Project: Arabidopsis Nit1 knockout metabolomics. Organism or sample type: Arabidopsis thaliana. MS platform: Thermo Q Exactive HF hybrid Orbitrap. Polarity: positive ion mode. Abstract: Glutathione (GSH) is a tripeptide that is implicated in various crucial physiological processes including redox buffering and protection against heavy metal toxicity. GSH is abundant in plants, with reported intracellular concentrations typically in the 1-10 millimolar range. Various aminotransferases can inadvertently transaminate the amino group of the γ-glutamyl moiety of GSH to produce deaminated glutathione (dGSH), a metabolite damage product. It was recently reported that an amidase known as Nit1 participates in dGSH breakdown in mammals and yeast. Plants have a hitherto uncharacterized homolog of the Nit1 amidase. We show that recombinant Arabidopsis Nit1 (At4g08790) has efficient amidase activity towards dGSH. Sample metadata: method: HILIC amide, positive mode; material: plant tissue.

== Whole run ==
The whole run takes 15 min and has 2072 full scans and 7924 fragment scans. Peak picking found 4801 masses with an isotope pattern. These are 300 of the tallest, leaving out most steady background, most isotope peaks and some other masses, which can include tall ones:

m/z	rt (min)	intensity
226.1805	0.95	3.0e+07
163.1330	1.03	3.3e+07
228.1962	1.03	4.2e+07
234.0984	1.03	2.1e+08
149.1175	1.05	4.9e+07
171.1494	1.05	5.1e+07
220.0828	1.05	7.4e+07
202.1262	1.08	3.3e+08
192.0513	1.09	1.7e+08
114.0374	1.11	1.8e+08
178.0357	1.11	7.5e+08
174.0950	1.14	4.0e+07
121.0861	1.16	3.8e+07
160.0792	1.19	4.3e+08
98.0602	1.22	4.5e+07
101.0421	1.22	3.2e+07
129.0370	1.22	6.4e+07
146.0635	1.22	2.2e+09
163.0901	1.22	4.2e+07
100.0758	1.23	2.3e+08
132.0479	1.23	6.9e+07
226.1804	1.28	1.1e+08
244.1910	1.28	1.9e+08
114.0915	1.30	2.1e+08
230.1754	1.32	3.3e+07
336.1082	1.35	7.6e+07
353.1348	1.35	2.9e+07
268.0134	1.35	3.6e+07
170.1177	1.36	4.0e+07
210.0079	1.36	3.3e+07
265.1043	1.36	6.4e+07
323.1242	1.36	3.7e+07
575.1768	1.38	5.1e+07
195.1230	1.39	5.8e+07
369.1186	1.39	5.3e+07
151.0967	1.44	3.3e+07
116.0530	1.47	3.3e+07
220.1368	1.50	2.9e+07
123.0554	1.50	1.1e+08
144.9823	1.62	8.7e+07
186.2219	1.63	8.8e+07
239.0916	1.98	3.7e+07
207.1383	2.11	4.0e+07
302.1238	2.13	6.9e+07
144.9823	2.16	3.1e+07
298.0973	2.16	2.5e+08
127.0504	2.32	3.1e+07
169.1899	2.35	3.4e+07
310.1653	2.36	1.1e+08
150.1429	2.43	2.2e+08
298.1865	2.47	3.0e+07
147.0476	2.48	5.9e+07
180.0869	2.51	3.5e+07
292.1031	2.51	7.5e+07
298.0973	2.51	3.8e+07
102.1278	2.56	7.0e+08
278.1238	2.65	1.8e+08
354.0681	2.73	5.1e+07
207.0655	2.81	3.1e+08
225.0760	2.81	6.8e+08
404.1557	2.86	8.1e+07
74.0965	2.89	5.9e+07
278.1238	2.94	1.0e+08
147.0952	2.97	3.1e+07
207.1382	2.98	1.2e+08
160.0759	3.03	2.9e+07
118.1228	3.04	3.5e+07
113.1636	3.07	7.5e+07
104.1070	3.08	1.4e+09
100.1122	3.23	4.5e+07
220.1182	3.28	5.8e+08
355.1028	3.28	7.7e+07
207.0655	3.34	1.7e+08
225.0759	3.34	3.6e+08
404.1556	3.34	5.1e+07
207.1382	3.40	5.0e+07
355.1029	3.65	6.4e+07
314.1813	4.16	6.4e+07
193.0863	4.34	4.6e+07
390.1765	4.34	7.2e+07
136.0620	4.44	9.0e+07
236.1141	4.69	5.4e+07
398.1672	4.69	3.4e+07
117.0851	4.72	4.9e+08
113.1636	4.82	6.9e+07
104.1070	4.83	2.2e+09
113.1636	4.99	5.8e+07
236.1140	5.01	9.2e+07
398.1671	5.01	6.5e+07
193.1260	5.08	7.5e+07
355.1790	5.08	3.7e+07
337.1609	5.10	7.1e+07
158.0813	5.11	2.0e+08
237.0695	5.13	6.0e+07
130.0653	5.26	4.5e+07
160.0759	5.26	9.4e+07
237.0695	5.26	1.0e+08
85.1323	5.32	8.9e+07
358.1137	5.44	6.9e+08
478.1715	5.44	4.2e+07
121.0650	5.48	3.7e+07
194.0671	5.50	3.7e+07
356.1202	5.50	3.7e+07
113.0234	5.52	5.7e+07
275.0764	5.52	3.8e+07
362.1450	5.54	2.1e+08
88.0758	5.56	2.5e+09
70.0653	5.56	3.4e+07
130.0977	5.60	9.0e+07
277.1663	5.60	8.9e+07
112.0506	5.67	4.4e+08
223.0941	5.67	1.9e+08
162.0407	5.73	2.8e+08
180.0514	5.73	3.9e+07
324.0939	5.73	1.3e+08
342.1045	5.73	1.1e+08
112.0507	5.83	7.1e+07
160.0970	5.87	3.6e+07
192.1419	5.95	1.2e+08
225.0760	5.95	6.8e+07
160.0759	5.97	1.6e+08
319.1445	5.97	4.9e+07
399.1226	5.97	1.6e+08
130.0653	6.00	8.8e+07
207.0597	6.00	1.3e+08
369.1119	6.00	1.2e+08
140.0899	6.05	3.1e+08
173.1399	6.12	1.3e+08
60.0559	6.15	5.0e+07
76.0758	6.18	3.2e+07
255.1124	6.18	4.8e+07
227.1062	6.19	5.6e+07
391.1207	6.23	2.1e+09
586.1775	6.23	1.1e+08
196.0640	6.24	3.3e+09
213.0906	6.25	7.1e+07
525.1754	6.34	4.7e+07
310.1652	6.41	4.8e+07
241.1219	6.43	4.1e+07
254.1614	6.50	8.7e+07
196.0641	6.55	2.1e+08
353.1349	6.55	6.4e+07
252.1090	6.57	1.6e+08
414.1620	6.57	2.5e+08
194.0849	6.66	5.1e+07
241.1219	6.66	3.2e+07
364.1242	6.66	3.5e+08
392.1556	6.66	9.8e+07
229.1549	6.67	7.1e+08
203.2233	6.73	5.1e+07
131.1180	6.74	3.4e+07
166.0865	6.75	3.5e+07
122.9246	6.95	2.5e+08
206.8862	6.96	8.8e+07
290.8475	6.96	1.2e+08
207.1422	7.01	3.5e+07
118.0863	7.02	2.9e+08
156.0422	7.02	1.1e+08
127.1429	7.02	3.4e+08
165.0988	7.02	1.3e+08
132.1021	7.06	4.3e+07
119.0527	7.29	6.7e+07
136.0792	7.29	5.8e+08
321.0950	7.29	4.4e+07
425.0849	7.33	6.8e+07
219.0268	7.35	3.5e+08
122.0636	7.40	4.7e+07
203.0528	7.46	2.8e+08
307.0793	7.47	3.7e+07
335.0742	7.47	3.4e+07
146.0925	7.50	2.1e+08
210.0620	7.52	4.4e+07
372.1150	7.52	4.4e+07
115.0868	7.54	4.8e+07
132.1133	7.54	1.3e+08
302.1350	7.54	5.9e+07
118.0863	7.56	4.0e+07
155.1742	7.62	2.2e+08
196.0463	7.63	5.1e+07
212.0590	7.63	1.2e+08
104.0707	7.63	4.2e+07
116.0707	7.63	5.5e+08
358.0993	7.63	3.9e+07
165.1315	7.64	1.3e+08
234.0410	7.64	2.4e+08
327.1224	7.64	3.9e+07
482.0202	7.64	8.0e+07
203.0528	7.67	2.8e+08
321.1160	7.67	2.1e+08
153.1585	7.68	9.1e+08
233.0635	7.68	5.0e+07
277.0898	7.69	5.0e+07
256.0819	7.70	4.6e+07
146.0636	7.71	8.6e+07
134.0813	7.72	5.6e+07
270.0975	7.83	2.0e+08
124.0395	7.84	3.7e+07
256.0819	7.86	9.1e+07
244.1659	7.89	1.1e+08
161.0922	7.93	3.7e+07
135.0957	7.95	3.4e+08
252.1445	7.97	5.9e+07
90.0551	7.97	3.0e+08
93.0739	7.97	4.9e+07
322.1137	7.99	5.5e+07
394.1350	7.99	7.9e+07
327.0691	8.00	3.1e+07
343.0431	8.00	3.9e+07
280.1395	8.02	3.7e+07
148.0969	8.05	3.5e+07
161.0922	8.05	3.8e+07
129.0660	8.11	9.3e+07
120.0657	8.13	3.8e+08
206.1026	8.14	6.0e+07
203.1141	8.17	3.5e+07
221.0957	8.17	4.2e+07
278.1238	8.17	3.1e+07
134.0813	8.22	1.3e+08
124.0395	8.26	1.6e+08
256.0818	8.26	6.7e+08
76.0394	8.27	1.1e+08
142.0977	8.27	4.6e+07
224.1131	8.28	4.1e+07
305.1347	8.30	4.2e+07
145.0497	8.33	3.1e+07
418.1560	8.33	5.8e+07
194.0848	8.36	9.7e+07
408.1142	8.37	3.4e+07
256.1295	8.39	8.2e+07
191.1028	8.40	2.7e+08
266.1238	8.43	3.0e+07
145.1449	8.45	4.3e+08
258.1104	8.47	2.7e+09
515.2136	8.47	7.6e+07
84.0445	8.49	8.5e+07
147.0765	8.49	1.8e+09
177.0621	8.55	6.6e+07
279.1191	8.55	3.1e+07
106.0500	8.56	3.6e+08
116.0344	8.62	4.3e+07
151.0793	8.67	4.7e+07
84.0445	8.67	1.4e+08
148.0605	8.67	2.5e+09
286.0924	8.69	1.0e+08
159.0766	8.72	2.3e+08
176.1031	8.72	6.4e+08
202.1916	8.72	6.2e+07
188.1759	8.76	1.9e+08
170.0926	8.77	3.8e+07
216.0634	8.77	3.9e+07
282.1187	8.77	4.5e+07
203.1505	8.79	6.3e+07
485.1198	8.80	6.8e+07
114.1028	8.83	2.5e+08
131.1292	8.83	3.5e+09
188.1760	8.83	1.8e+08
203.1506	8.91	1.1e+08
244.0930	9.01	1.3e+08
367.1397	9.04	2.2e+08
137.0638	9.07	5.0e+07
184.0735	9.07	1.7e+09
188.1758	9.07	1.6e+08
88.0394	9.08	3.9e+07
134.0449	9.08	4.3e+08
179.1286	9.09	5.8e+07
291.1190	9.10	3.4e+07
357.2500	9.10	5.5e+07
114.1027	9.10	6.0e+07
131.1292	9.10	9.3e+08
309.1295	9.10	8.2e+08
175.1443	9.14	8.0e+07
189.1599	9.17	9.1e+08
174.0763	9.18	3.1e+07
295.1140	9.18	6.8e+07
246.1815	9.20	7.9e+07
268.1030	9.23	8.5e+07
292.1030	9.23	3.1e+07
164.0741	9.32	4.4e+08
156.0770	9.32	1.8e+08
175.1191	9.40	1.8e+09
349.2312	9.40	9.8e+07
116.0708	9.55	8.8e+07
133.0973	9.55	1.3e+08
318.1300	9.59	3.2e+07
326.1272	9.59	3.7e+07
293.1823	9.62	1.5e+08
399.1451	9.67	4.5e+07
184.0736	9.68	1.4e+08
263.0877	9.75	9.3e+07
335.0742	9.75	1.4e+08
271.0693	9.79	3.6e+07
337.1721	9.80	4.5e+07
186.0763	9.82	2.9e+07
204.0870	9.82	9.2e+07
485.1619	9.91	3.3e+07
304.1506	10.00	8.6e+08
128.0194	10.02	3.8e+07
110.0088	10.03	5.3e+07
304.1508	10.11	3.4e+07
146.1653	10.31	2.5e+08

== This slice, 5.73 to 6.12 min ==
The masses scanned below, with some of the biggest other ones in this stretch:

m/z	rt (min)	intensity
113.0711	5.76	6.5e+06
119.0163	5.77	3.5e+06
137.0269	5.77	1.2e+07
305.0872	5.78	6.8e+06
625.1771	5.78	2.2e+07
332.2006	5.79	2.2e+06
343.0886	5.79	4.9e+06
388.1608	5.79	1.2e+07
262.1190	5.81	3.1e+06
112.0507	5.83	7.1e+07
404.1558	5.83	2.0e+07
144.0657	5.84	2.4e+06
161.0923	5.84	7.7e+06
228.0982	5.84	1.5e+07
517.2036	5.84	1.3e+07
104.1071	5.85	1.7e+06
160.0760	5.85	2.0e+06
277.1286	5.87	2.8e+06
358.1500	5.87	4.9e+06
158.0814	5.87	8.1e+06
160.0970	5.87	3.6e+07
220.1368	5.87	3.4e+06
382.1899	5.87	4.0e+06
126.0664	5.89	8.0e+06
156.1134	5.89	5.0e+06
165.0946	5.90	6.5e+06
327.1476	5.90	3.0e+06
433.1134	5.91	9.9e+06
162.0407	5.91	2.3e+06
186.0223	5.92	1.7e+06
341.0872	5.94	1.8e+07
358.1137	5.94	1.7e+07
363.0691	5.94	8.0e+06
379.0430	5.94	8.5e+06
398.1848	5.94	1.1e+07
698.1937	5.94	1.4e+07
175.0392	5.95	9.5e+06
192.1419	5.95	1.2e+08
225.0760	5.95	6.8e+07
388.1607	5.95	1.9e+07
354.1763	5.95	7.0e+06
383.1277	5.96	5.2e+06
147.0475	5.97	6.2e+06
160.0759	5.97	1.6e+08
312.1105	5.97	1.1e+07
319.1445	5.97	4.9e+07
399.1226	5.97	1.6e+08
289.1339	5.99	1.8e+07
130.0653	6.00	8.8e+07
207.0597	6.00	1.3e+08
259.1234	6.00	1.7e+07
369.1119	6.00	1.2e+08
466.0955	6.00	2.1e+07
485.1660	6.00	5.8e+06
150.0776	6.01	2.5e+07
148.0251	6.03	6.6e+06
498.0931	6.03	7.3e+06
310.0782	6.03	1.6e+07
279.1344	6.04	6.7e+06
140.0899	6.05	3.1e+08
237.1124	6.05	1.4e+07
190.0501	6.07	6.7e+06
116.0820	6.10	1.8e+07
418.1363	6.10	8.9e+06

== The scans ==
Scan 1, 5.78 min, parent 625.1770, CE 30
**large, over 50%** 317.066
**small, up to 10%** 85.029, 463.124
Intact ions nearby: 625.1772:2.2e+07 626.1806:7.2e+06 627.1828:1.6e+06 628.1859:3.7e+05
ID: Composition C28H33O16+; not identified further.
Annotated peaks:
85.029 = C4H5O2+
317.066 = C16H13O7+
463.124 = C22H23O11+ (C6H10O5 lost)

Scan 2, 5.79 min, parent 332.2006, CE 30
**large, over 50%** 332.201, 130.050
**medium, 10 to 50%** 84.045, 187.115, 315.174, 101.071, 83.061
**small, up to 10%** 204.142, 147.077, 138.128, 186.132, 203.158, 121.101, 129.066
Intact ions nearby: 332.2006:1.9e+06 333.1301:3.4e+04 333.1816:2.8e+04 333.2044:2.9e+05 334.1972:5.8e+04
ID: Neutral losses: NH3 to 315.174. Tentative formulas, best first: C15H30N3O3S+, score 0.76. If right, neutral C15H29N3O3S, [M+H]+. Under C15H30N3O3S+: peaks explained: 315.174 C15H27N2O3S+, 204.142 C10H22NOS+, 203.158 C10H23N2S+, 187.115 C10H19OS+, 186.132 C10H20NS+, 147.077 C5H11N2O3+, 138.128 C9H16N+, 130.050 C5H8NO3+, 129.066 C5H9N2O2+, 121.101 C9H13+, 101.071 C4H9N2O+, 84.045 C4H6NO+, 83.061 C4H7N2+. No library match.

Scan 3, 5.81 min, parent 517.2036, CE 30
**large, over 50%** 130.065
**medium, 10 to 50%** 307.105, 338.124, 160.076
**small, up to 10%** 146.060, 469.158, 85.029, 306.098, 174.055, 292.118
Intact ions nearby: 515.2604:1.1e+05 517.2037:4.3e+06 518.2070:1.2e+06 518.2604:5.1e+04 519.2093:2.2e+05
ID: Tentatively O=C(O)Cc1cn(C2OC(CO)C(O)C(O)C2OC2OC(CO)C(O)C(O)C2O)c2ccccc12 or a related isomer (C22H29NO12, [M+NH4]+).
Annotated peaks:
85.029 = C4H5O2+
130.065 = C9H8N+
146.060 = C9H8NO+
160.076 = C10H10NO+
174.055 = C10H8NO2+
292.118 = C15H18NO5+
306.098 = C15H16NO6+
307.105 = C15H17NO6+•
338.124 = C16H20NO7+ (C6H13NO5 lost)

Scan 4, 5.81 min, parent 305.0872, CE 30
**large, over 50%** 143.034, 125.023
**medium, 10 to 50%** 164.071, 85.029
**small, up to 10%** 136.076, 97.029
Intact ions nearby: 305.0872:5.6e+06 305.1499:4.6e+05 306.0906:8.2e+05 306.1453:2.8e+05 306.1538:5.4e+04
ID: Ion C12H17O9+, likely [M+H]+ of C12H16O9; structure open.
Annotated peaks:
85.029 = C4H5O2+
97.029 = C5H5O2+
125.023 = C6H5O3+ (C6H12O6 lost)
143.034 = C6H7O4+ (C6H10O5 lost)

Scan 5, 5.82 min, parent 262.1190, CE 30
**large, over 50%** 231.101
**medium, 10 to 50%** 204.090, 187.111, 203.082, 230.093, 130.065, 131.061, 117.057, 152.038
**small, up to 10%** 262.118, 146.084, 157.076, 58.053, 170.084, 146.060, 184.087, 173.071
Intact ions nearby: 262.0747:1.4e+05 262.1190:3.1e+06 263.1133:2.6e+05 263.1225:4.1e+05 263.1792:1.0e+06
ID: Ion C13H16N3O3+, likely [M+H]+ of C13H15N3O3; structure open.
Annotated peaks:
117.057 = C8H7N+•
130.065 = C9H8N+ (C4H8N2O3 lost)
131.061 = C8H7N2+ (C5H9NO3 lost)
146.060 = C9H8NO+ (C4H8N2O2 lost)
157.076 = C10H9N2+ (C3H7NO3 lost)
173.071 = C10H9N2O+ (C3H7NO2 lost)
184.087 = C11H10N3+ (C2H6O3 lost)
187.111 = C11H13N3+•
203.082 = C11H11N2O2+ (C2H5NO lost)
204.090 = C11H12N2O2+•
230.093 = C12H12N3O2+ (CH4O lost)
231.101 = C12H13N3O2+•
262.118 = C13H16N3O3+ (precursor)

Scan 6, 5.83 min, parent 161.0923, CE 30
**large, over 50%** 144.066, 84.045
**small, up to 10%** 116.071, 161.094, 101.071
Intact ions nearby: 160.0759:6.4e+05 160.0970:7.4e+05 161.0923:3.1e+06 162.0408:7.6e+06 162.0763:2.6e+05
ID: Composition C6H13N2O3+; not identified further. Class: Carboxylic acids and derivatives.
Annotated peaks:
84.045 = C4H6NO+ (C2H7NO2 lost)
101.071 = C4H9N2O+ (C2H4O2 lost)
116.071 = C5H10NO2+ (CH3NO lost)
144.066 = C6H10NO3+ (NH3 lost)
161.094 = C6H13N2O3+ (precursor)

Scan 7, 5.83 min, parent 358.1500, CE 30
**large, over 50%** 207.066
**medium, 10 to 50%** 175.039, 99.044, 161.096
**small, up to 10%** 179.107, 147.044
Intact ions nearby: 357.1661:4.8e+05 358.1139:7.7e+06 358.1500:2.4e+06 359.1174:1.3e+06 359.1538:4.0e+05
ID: Ion C16H24NO8+, likely [M+NH4]+ of C16H20O8; structure open. Class: Cinnamic acids and derivatives.
Annotated peaks:
99.044 = C5H7O2+
147.044 = C9H7O2+
161.096 = C11H13O+ (C5H11NO7 lost)
175.039 = C10H7O3+
179.107 = C11H15O2+ (C5H9NO6 lost)
207.066 = C11H11O4+ (C5H13NO4 lost)

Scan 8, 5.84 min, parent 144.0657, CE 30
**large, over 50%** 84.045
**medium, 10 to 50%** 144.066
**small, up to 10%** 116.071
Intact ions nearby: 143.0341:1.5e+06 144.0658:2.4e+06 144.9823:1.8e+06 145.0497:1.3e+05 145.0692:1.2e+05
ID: Composition C6H10NO3+; not identified further.
Annotated peaks:
84.045 = C4H6NO+ (C2H4O2 lost)
116.071 = C5H10NO2+ (CO lost)
144.066 = C6H10NO3+ (precursor)

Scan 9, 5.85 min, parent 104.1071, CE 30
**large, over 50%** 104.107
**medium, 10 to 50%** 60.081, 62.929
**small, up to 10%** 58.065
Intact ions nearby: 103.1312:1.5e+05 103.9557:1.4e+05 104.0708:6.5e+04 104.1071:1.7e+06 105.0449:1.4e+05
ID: Likely Choline, C[N+](C)(C)CCO or a close isomer (C5H14NO, [M]+). Class: Organonitrogen compounds.
Candidates for C5H14NO [M]+, with the chance of each:
Choline, C[N+](C)(C)CCO 0.46
other 0.54
Annotated peaks:
58.065 = C3H8N+ (C2H6O lost)
60.081 = C3H10N+ (C2H4O lost)
104.107 = C5H14NO+ (precursor)

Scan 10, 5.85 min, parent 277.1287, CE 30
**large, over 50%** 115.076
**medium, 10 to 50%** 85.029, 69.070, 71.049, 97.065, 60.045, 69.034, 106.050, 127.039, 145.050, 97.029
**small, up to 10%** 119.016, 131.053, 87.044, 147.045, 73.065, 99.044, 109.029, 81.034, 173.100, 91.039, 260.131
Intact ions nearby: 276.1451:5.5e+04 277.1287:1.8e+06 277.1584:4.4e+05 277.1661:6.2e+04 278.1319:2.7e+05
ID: Composition C12H21O7+; not identified further.
Annotated peaks:
69.034 = C4H5O+
69.070 = C5H9+
71.049 = C4H7O+
73.065 = C4H9O+
81.034 = C5H5O+ (C7H16O6 lost)
85.029 = C4H5O2+ (C8H16O5 lost)
87.044 = C4H7O2+ (C8H14O5 lost)
91.039 = C3H7O3+ (C9H14O4 lost)
97.029 = C5H5O2+ (C7H16O5 lost)
97.065 = C6H9O+ (C6H12O6 lost)
99.044 = C5H7O2+ (C7H14O5 lost)
109.029 = C6H5O2+
115.076 = C6H11O2+ (C6H10O5 lost)
127.039 = C6H7O3+ (C6H14O4 lost)
145.050 = C6H9O4+ (C6H12O3 lost)
147.045 = C9H7O2+

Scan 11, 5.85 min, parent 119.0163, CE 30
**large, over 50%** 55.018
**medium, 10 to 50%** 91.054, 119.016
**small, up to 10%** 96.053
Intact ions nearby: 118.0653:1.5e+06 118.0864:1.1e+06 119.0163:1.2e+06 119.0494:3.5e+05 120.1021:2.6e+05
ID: Composition C4H7O2S+; not identified further. A better scan would help confirm this.
Candidates, with the chance of each:
3-methylsulfinylpropanoic acid, C[S+]([O-])CCC(=O)O as [M+H-H2O]+ 0.20
methylsulfanyl prop-2-enoate, C=CC(=O)OSC as [M+H]+ 0.05
other 0.75
Annotated peaks:
55.018 = C3H3O+ (CH4OS lost)
119.016 = C4H7O2S+ (precursor)

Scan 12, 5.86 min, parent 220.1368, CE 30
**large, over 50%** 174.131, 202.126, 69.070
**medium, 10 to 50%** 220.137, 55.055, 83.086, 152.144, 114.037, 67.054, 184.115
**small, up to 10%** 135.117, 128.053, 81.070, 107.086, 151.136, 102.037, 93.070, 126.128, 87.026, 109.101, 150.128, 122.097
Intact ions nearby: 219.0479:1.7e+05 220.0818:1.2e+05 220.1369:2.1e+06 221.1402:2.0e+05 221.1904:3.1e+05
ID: Composition C10H22NO2S+; not identified further.
Annotated peaks:
55.055 = C4H7+ (C6H15NO2S lost)
67.054 = C5H7+
69.070 = C5H9+ (C5H13NO2S lost)
81.070 = C6H9+
83.086 = C6H11+ (C4H11NO2S lost)
87.026 = C4H7S+ (C6H15NO2 lost)
93.070 = C7H9+
102.037 = C4H8NS+ (C6H14O2 lost)
107.086 = C8H11+
109.101 = C8H13+
114.037 = C5H8NS+
122.097 = C8H12N+
126.128 = C8H16N+ (C2H6O2S lost)
135.117 = C10H15+
150.128 = C10H16N+
152.144 = C10H18N+
174.131 = C9H20NS+ (CH2O2 lost)
184.115 = C10H18NS+ (2 H2O lost)
202.126 = C10H20NOS+ (H2O lost)
220.137 = C10H22NO2S+ (precursor)

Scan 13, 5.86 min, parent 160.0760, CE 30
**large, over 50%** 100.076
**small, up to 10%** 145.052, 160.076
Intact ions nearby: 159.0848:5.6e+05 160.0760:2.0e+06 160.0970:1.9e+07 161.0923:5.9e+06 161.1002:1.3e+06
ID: Composition C10H10NO+; not identified further. The spectrum may be mixed.

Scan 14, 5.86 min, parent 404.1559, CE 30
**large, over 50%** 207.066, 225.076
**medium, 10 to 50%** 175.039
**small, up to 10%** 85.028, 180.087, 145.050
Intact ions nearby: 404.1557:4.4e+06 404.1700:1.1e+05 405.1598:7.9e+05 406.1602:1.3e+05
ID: Tentatively Sinapic acid O-glucoside, COc1cc(C=CC(=O)O)cc(OC)c1OC1OC(CO)C(O)C(O)C1O or a related isomer (C17H22O10, [M+NH4]+).
Candidates for C17H22O10 [M+NH4]+, with the chance of each:
Sinapic acid O-glucoside, COc1cc(C=CC(=O)O)cc(OC)c1OC1OC(CO)C(O)C(O)C1O 0.26
Sinapoylhexoside, COc1cc(C=CC(=O)OC2OC(CO)C(O)C(O)C2O)cc(OC)c1O 0.26
other 0.48
Annotated peaks:
85.028 = C4H5O2+
145.050 = C6H9O4+
175.039 = C10H7O3+
180.087 = C6H14NO5+
207.066 = C11H11O4+ (C6H15NO6 lost)
225.076 = C11H13O5+ (C6H13NO5 lost)

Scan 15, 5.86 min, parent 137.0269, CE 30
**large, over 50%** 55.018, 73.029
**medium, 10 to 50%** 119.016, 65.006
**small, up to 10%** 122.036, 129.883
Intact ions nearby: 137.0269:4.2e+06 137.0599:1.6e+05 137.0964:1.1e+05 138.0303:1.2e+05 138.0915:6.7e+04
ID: Likely 3-methylsulfinylpropanoic acid, C[S+]([O-])CCC(=O)O (C4H8O3S, [M+H]+). Class: Sulfoxides.
Candidates for C4H8O3S [M+H]+, with the chance of each:
3-methylsulfinylpropanoic acid, C[S+]([O-])CCC(=O)O 0.72
other 0.28
Annotated peaks:
55.018 = C3H3O+
65.006 = CH5OS+ (C3H4O2 lost)
73.029 = C3H5O2+ (CH4OS lost)
119.016 = C4H7O2S+ (H2O lost)

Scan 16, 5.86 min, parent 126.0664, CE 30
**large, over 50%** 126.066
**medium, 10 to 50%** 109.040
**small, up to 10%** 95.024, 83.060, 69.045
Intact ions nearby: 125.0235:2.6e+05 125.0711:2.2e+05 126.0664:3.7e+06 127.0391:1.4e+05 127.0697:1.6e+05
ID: Ion C5H8N3O+, likely [M+H]+ of C5H7N3O; structure open. Class: Diazines.
Candidates for C5H7N3O [M+H]+, with the chance of each:
3-Methylcytosine, Cn1c(N)ccnc1=O 0.30
2-methoxypyrimidin-4-amine, COc1nccc(N)n1 0.04
other 0.66
Annotated peaks:
69.045 = C3H5N2+ (C2H3NO lost)
83.060 = C4H7N2+ (HNCO lost)
95.024 = C4H3N2O+ (CH5N lost)
109.040 = C5H5N2O+ (NH3 lost)
126.066 = C5H8N3O+ (precursor)

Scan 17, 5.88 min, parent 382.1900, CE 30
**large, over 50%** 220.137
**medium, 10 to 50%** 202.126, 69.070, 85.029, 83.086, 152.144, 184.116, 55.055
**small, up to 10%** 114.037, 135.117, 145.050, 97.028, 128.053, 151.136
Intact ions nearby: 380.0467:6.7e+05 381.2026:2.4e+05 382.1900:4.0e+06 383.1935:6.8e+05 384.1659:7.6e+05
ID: Composition C16H32NO7S+; not identified further.
Annotated peaks:
55.055 = C4H7+
69.070 = C5H9+
83.086 = C6H11+
85.029 = C4H5O2+
97.028 = C5H5O2+
114.037 = C5H8NS+
128.053 = C6H10NS+
135.117 = C10H15+
145.050 = C6H9O4+
152.144 = C10H18N+
184.116 = C10H18NS+ (C6H14O7 lost)
202.126 = C10H20NOS+ (C6H12O6 lost)
220.137 = C10H22NO2S+ (C6H10O5 lost)

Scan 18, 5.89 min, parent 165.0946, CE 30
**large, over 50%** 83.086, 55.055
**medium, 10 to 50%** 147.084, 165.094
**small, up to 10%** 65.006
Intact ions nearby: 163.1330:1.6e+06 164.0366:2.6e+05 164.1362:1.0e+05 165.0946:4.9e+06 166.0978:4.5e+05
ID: Composition C7H17O2S+; not identified further.
Annotated peaks:
55.055 = C4H7+
65.006 = CH5OS+ (C6H12O lost)
83.086 = C6H11+
147.084 = C7H15OS+ (H2O lost)
165.094 = C7H17O2S+ (precursor)

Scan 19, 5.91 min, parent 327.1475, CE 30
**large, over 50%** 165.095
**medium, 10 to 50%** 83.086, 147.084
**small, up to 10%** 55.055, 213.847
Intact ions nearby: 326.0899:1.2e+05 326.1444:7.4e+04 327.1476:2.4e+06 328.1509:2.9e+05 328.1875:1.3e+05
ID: Ion C13H27O7S+, likely [M+H]+ of C13H26O7S; structure open.
Candidates for C13H26O7S [M+H]+, with the chance of each:
CS(=O)CCCCCCOC1OC(CO)C(O)C(O)C1O (in silico) 0.14
other 0.86
Annotated peaks:
55.055 = C4H7+
83.086 = C6H11+
147.084 = C7H15OS+ (C6H12O6 lost)
165.095 = C7H17O2S+ (C6H10O5 lost)

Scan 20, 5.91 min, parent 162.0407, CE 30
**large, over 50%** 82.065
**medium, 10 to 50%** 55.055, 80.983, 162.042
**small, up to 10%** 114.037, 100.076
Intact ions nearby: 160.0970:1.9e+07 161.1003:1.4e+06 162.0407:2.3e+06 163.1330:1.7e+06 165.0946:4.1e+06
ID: Composition C6H12NS2+; not identified further.
Annotated peaks:
55.055 = C4H7+ (C2H5NS2 lost)
80.983 = CH5S2+ (C5H7N lost)
82.065 = C5H8N+ (CH4S2 lost)
114.037 = C5H8NS+ (CH4S lost)
162.042 = C6H12NS2+ (precursor)

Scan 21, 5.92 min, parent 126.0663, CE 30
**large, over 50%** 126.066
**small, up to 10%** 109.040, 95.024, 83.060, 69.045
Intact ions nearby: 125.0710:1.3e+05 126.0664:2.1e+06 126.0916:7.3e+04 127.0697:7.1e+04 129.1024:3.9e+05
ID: Ion C5H8N3O+, likely [M+H]+ of C5H7N3O; structure open. Class: Diazines.
Candidates for C5H7N3O [M+H]+, with the chance of each:
3-Methylcytosine, Cn1c(N)ccnc1=O 0.30
2-methoxypyrimidin-4-amine, COc1nccc(N)n1 0.04
other 0.66
Annotated peaks:
69.045 = C3H5N2+ (C2H3NO lost)
83.060 = C4H7N2+ (HNCO lost)
95.024 = C4H3N2O+ (CH5N lost)
109.040 = C5H5N2O+ (NH3 lost)
126.066 = C5H8N3O+ (precursor)

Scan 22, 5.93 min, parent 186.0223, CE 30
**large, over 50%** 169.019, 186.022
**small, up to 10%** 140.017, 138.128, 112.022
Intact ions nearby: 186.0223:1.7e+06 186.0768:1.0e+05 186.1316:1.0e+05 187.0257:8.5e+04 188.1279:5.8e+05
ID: Ion formula probably C7H8NO3S+.
Annotated peaks:
112.022 = C5H6NS+ (C2H2O3 lost)
140.017 = C6H6NOS+ (CH2O2 lost)
169.019 = C7H7NO2S+•
186.022 = C7H8NO3S+ (precursor)

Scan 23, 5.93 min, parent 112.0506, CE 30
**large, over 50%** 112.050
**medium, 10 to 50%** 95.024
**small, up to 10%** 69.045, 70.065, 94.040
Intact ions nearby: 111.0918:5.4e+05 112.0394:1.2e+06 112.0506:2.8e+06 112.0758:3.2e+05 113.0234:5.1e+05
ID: Composition C4H6N3O+; not identified further. Class: Diazines. Possibly formed in the source.
Annotated peaks:
69.045 = C3H5N2+ (HNCO lost)
94.040 = C4H4N3+ (H2O lost)
95.024 = C4H3N2O+ (NH3 lost)
112.050 = C4H6N3O+ (precursor)

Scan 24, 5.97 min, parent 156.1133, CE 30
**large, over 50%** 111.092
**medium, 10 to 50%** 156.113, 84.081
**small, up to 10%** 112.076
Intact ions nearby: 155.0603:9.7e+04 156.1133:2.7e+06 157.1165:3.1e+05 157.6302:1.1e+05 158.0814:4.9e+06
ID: Composition C7H14N3O+; not identified further. Class: Carboxylic acids and derivatives.
Annotated peaks:
84.081 = C5H10N+ (C2H4N2O lost)
111.092 = C6H11N2+ (CH3NO lost)
112.076 = C6H10NO+ (CH4N2 lost)
156.113 = C7H14N3O+ (precursor)

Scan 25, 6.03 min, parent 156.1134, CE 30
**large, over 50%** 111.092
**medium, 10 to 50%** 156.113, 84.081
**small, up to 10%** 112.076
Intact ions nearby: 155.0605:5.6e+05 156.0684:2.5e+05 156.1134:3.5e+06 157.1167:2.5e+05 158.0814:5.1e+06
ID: Composition C7H14N3O+; not identified further. Class: Carboxylic acids and derivatives.
Annotated peaks:
84.081 = C5H10N+ (C2H4N2O lost)
111.092 = C6H11N2+ (CH3NO lost)
112.076 = C6H10NO+ (CH4N2 lost)
156.113 = C7H14N3O+ (precursor)

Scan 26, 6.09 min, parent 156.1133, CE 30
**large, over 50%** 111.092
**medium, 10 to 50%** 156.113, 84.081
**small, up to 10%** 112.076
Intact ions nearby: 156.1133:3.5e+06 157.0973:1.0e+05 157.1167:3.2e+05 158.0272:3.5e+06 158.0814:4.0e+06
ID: Composition C7H14N3O+; not identified further. Class: Carboxylic acids and derivatives.
Annotated peaks:
84.081 = C5H10N+ (C2H4N2O lost)
111.092 = C6H11N2+ (CH3NO lost)
112.076 = C6H10NO+ (CH4N2 lost)
156.113 = C7H14N3O+ (precursor)

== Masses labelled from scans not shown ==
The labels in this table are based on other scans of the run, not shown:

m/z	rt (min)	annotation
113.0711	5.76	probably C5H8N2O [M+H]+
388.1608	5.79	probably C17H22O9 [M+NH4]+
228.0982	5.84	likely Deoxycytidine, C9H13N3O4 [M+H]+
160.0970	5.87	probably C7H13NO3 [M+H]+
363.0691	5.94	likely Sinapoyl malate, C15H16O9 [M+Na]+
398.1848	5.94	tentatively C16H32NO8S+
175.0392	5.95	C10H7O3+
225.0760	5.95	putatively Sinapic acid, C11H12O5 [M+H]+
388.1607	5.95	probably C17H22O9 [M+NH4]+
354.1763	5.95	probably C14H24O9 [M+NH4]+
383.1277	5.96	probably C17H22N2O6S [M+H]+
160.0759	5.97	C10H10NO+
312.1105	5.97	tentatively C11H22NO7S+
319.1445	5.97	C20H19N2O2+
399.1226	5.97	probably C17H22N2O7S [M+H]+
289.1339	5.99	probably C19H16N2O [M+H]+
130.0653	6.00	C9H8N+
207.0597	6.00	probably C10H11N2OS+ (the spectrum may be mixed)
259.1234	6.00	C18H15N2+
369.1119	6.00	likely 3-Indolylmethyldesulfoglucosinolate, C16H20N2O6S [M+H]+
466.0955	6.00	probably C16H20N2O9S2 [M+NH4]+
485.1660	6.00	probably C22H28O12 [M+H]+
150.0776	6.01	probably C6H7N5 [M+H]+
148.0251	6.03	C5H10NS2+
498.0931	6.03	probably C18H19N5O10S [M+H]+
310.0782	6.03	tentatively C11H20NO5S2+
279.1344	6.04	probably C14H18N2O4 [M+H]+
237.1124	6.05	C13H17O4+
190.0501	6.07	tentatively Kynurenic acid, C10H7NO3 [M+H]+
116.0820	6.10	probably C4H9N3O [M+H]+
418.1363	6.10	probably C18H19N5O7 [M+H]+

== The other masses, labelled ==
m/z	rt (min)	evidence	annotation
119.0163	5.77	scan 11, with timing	probably [M+H-H2O]+ of the molecule that gives 137.0269 (likely 3-methylsulfinylpropanoic acid)
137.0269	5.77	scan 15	likely 3-methylsulfinylpropanoic acid, C4H8O3S [M+H]+
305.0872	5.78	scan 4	probably C12H16O9 [M+H]+
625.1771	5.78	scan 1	C28H33O16+
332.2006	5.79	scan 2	unassigned
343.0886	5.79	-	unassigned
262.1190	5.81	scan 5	probably C13H15N3O3 [M+H]+
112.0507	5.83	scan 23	C4H6N3O+
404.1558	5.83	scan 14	tentatively Sinapic acid O-glucoside or an isomer, C17H22O10 [M+NH4]+
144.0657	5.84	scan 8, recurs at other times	C6H10NO3+ (perhaps background, or a peak's tail)
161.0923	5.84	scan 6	C6H13N2O3+
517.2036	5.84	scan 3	tentatively O=C(O)Cc1cn(C2OC(CO)C(O)C(O)C2OC2OC(CO)C(O)C(O)C2O)c2ccccc12 or an isomer, C22H29NO12 [M+NH4]+
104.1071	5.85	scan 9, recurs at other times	likely Choline or an isomer, C5H14NO [M]+ (perhaps background, or a peak's tail)
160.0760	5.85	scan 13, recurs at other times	probably C10H10NO+ (the spectrum may be mixed) (perhaps background, or a peak's tail)
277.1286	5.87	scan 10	C12H21O7+
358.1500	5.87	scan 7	probably C16H20O8 [M+NH4]+
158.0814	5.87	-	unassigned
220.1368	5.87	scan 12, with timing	C10H22NO2S+, probably an in-source fragment of the molecule that gives 382.1899 (C16H32NO7S+)
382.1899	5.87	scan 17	C16H32NO7S+
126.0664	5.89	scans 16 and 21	probably C5H7N3O [M+H]+
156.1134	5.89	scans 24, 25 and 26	C7H14N3O+
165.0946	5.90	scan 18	C7H17O2S+
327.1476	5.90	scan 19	probably C13H26O7S [M+H]+
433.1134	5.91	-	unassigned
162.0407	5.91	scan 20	C6H12NS2+
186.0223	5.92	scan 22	tentatively C7H8NO3S+
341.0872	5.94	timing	probably [M+H]+ of the molecule that gives 363.0691 (likely Sinapoyl malate)
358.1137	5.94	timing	probably [M+NH4]+ of the molecule that gives 363.0691 (likely Sinapoyl malate)
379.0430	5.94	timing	probably [M+K]+ of the molecule that gives 363.0691 (likely Sinapoyl malate)
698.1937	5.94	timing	probably [2M+NH4]+ of the molecule that gives 363.0691 (likely Sinapoyl malate)
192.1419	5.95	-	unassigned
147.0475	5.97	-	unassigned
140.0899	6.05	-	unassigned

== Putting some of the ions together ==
- At 5.77 min, 2 masses probably come from one molecule, likely 3-methylsulfinylpropanoic acid (C4H8O3S): 137.0269 [M+H]+ and 119.0163 [M+H-H2O]+.
- At 5.94 min, 5 masses probably come from one molecule, likely Sinapoyl malate (C15H16O9): 363.0691 [M+Na]+, 341.0872 [M+H]+, 358.1137 [M+NH4]+, 379.0430 [M+K]+ and 698.1937 [2M+NH4]+.